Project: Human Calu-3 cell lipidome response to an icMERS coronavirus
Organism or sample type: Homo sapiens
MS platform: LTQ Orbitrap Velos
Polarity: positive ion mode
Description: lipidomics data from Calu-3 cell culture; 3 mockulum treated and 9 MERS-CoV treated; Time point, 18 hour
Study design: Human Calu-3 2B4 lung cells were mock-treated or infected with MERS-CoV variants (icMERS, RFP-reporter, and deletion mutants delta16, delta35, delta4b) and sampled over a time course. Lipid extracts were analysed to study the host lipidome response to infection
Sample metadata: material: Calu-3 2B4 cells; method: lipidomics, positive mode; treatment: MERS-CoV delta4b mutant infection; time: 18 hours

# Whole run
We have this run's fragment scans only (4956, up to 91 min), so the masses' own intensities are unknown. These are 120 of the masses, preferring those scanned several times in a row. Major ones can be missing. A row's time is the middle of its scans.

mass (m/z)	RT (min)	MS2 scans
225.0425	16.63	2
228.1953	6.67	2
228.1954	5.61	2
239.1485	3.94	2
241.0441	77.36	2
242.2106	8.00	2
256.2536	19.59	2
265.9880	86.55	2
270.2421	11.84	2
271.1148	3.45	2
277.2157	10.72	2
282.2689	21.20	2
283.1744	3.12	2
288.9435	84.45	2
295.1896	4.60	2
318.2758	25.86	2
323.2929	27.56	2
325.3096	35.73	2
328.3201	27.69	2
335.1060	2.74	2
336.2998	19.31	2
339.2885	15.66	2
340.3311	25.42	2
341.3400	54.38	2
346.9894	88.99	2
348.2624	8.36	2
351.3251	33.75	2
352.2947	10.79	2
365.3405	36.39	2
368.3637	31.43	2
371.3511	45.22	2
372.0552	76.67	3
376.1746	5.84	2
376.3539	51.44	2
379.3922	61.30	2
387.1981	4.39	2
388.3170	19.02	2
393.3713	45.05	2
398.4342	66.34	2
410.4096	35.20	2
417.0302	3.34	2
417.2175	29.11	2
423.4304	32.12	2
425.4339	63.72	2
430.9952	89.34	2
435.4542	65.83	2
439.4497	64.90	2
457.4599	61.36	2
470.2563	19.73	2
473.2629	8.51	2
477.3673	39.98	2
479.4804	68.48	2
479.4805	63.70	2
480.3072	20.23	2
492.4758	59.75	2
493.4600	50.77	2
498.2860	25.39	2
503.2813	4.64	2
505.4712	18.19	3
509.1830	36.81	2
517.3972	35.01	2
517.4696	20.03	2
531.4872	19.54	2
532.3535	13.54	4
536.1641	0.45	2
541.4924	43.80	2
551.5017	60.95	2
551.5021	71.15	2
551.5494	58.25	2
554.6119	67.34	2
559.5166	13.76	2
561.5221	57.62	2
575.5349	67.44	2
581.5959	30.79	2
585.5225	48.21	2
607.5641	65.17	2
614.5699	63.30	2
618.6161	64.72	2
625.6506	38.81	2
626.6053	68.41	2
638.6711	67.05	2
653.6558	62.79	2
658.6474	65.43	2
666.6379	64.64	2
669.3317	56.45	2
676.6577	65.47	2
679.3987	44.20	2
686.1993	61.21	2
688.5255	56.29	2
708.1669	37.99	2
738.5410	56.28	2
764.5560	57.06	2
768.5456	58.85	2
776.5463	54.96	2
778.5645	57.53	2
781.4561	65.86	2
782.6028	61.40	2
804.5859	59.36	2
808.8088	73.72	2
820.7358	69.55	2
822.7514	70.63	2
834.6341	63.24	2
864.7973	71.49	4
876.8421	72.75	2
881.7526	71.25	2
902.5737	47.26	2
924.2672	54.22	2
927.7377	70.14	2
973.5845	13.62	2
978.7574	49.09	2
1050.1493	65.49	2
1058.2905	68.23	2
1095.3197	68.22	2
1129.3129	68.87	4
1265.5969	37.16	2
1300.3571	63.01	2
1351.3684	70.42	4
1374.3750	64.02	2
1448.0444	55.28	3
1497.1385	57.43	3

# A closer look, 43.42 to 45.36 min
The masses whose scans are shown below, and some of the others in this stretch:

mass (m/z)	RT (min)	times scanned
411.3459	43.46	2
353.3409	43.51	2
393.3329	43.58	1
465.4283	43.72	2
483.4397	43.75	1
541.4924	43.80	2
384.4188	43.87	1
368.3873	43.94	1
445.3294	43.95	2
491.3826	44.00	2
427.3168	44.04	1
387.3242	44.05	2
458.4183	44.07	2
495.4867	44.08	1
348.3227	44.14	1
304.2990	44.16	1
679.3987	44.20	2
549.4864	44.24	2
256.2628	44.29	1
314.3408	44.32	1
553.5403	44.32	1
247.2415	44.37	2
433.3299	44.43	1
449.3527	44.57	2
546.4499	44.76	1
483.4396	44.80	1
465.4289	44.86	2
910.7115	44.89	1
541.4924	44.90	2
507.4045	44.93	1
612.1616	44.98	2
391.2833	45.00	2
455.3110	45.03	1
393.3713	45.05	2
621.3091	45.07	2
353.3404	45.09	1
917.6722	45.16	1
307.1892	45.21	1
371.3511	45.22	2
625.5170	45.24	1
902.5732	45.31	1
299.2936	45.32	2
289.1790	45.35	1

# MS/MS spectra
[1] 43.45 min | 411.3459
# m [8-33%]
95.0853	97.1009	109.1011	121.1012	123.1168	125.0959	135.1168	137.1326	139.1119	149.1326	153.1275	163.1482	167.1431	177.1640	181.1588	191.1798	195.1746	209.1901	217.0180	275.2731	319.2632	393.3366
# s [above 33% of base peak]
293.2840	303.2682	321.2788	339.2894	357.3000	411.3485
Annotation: Best ion formula, uncertain: C25H47O4+.
Peak assignments:
  95.0853 = C7H11+
  97.1009 = C7H13+
  109.1011 = C8H13+
  121.1012 = C9H13+
  123.1168 = C9H15+
  125.0959 = C8H13O+
  135.1168 = C10H15+
  137.1326 = C10H17+
  139.1119 = C9H15O+
  149.1326 = C11H17+
  153.1275 = C10H17O+
  163.1482 = C12H19+
  167.1431 = C11H19O+
  177.1640 = C13H21+
  181.1588 = C12H21O+
  191.1798 = C14H23+
  195.1746 = C13H23O+
  209.1901 = C14H25O+
  275.2731 = C20H35+
  293.2840 = C20H37O+
  321.2788 = C21H37O2+ loss of C4H10O2
  339.2894 = C21H39O3+ loss of C4H8O
  357.3000 = C21H41O4+ loss of C4H6
  393.3366 = C25H45O3+ loss of H2O
  411.3485 = precursor

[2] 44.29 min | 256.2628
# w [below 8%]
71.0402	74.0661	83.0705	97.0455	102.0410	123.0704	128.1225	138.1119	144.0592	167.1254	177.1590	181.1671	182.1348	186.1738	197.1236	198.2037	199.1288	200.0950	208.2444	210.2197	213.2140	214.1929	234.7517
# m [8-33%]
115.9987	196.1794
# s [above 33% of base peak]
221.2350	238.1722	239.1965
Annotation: Best ion formula, uncertain: C16H34NO+. This scan alone may not settle the call. Much of the strong signal is not assigned to this ion.

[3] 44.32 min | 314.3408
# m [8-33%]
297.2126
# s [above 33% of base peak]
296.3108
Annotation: Best ion formula, uncertain: C20H44NO+. This scan alone may not settle the call. Much of the strong signal is not assigned to this ion.

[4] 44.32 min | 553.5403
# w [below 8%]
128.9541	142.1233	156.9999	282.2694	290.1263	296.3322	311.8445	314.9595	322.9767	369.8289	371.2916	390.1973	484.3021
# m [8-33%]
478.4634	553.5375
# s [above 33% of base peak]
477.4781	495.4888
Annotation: Candidate ion formulas, none certain: C33H69N4O2+, score 0.21. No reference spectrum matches.

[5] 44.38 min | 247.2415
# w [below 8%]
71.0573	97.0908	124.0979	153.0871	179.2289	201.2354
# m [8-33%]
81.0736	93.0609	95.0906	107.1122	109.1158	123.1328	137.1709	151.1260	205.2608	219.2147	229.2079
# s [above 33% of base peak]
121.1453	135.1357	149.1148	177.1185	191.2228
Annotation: Composition C18H31+; not identified further. This scan alone may not settle the call. Much of the strong signal is not assigned to this ion.

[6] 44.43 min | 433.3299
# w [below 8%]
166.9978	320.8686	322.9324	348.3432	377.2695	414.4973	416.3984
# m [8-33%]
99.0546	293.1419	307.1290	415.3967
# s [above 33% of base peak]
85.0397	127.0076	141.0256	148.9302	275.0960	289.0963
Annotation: Best ion formula, uncertain: C27H45O4+. This scan alone may not settle the call. Much of the strong signal is not assigned to this ion.

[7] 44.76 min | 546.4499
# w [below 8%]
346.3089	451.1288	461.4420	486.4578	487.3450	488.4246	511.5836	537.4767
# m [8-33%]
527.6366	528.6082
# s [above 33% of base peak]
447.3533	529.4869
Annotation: Best ion formula, uncertain: C34H60NO4+. This scan alone may not settle the call.

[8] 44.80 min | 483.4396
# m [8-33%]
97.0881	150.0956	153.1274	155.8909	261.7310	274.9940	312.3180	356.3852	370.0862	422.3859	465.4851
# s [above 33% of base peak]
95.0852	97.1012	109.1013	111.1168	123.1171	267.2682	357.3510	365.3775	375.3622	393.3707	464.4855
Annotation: Best ion formula, uncertain: C30H59O4+. This scan alone may not settle the call.
Peak assignments:
  95.0852 = C7H11+
  97.1012 = C7H13+
  109.1013 = C8H13+
  111.1168 = C8H15+
  123.1171 = C9H15+
  153.1274 = C10H17O+
  267.2682 = C18H35O+
  365.3775 = C25H49O+
Candidates for C30H58O4 [M+H]+, with the chance of each:
  CCCCCCCCCCC(O)C1CCC(C2CCC(C(O)CCCCCCCCCC)O2)O1: 7%
  CCCCCCCCCCC(O)C1CCC(C2CCC(C(O)CCCC(CCC)CCC)O2)O1: 3%
  CCCC(CCC)CCCC(O)C1CCC(C2CCC(C(O)CCCC(CCC)CCC)O2)O1: 3%
  CCCCCCCCCCCCCCC(O)C1CCC(C2CCC(C(O)CCCCCC)O2)O1: 3%
  something else: 84%

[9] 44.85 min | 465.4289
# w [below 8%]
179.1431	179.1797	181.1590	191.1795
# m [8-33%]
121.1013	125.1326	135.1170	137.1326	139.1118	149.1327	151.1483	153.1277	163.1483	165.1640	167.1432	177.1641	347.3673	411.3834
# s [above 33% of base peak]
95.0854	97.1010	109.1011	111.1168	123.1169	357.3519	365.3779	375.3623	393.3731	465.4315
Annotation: Best ion formula, uncertain: C30H57O3+.
Peak assignments:
  95.0854 = C7H11+
  97.1010 = C7H13+
  109.1011 = C8H13+
  111.1168 = C8H15+
  121.1013 = C9H13+
  123.1169 = C9H15+
  125.1326 = C9H17+
  135.1170 = C10H15+
  137.1326 = C10H17+
  139.1118 = C9H15O+
  149.1327 = C11H17+
  151.1483 = C11H19+
  153.1277 = C10H17O+
  163.1483 = C12H19+
  165.1640 = C12H21+
  167.1432 = C11H19O+
  177.1641 = C13H21+
  179.1431 = C12H19O+
  179.1797 = C13H23+
  181.1590 = C12H21O+
  191.1795 = C14H23+
  347.3673 = C25H47+
  365.3779 = C25H49O+
  375.3623 = C26H47O+ loss of C4H10O2
  393.3731 = C26H49O2+ loss of C4H8O
  411.3834 = C26H51O3+ loss of C4H6
  465.4315 = precursor

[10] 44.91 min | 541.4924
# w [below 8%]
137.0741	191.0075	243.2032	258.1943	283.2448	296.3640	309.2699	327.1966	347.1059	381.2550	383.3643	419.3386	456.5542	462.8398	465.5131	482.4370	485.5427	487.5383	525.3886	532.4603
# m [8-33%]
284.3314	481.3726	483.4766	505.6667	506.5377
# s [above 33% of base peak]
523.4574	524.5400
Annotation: Best ion formula, uncertain: C32H65N2O4+. This scan alone may not settle the call.
Peak assignments:
  284.3314 = C19H42N+
  383.3643 = C23H47N2O2+
  483.4766 = C31H63O3+ loss of CH2N2O

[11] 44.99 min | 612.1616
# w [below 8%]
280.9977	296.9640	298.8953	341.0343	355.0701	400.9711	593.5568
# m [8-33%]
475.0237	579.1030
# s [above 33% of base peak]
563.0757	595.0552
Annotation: Likely siloxane background ion. This scan alone may not settle the call.

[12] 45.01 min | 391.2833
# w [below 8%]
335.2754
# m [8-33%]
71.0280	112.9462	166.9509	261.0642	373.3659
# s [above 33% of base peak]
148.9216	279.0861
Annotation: Best ion formula, uncertain: C24H39O4+. Much of the strong signal is not assigned to this ion.

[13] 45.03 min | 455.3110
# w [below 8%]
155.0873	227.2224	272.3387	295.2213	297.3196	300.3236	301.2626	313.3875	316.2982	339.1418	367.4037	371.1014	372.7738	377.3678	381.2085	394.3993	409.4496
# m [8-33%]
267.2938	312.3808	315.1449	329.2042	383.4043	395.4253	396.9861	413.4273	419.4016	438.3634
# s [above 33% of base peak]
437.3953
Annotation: Best ion formula, uncertain: C27H44NaO4+. Another ion of the same compound would help confirm this.

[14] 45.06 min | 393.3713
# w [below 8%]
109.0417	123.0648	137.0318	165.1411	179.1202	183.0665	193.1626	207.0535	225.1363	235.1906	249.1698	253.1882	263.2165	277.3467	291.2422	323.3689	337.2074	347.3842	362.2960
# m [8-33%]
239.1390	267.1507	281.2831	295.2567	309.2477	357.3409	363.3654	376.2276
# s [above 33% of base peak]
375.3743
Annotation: Best ion formula, uncertain: C26H49O2+. This scan alone may not settle the call. Much of the strong signal is not assigned to this ion.

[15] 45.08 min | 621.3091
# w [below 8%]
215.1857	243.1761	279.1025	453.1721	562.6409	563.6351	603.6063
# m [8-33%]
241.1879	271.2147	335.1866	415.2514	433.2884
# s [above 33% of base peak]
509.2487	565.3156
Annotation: Composition C33H51O7P2+; not identified further. This scan alone may not settle the call.

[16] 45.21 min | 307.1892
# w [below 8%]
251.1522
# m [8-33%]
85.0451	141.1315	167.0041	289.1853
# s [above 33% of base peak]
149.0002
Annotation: Composition C18H27O4+; not identified further. This scan alone may not settle the call. Much of the strong signal is not assigned to this ion.

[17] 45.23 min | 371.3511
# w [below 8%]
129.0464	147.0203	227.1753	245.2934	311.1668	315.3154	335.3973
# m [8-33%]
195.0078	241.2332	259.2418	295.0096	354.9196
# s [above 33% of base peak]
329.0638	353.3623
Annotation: Best ion formula, uncertain: C23H47O3+. Another ion of the same compound would help confirm this. Much of the strong signal is not assigned to this ion.

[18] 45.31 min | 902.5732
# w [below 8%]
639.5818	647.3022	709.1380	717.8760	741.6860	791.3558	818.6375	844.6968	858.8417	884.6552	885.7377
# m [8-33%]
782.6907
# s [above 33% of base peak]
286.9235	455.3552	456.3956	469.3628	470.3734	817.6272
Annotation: Best ion formula, uncertain: C47H85NO13P+. Another ion of the same compound would help confirm this.

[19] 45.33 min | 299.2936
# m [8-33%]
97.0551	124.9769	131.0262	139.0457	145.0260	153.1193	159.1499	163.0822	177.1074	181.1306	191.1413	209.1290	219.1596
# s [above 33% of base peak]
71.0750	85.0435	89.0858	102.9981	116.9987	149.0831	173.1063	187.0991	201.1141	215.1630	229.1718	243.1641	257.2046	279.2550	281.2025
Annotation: Best ion formula, uncertain: C19H39O2+. Much of the strong signal is not assigned to this ion.

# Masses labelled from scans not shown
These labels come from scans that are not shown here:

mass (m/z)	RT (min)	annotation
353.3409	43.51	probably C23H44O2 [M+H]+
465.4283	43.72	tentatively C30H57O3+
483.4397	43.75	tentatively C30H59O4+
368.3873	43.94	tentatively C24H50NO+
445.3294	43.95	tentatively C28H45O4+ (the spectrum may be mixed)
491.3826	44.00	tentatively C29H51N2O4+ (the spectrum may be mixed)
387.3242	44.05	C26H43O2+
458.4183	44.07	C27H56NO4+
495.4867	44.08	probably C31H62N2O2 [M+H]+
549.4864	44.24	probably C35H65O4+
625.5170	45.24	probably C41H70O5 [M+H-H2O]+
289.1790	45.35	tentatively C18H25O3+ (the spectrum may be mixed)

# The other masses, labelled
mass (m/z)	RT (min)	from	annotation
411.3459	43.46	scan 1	tentatively C25H47O4+
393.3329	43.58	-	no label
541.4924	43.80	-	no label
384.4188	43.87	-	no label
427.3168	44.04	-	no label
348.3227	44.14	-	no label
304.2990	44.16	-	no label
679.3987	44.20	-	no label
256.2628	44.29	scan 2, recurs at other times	tentatively C16H34NO+ (the spectrum may be mixed) (perhaps background, or a peak's tail)
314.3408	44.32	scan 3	tentatively C20H44NO+ (the spectrum may be mixed)
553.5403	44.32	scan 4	no label
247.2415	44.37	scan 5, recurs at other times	probably C18H31+ (the spectrum may be mixed) (perhaps background, or a peak's tail)
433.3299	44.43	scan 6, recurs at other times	tentatively C27H45O4+ (the spectrum may be mixed) (perhaps background, or a peak's tail)
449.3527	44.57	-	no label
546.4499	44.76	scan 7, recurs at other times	tentatively C34H60NO4+ (perhaps background, or a peak's tail)
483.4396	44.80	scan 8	tentatively C30H59O4+
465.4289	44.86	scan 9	tentatively C30H57O3+
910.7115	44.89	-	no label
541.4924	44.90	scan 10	tentatively C32H65N2O4+
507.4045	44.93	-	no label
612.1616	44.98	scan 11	probably a siloxane background ion
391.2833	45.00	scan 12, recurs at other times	tentatively C24H39O4+ (the spectrum may be mixed) (perhaps background, or a peak's tail)
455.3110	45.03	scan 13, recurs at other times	tentatively C27H44NaO4+ (perhaps background, or a peak's tail)
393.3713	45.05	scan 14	tentatively C26H49O2+ (the spectrum may be mixed)
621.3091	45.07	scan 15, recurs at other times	probably C33H51O7P2+ (perhaps background, or a peak's tail)
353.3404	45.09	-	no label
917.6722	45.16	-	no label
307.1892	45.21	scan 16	probably C18H27O4+ (the spectrum may be mixed)
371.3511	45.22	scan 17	tentatively C23H47O3+ (the spectrum may be mixed)
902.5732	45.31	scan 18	tentatively C47H85NO13P+
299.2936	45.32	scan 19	tentatively C19H39O2+ (the spectrum may be mixed)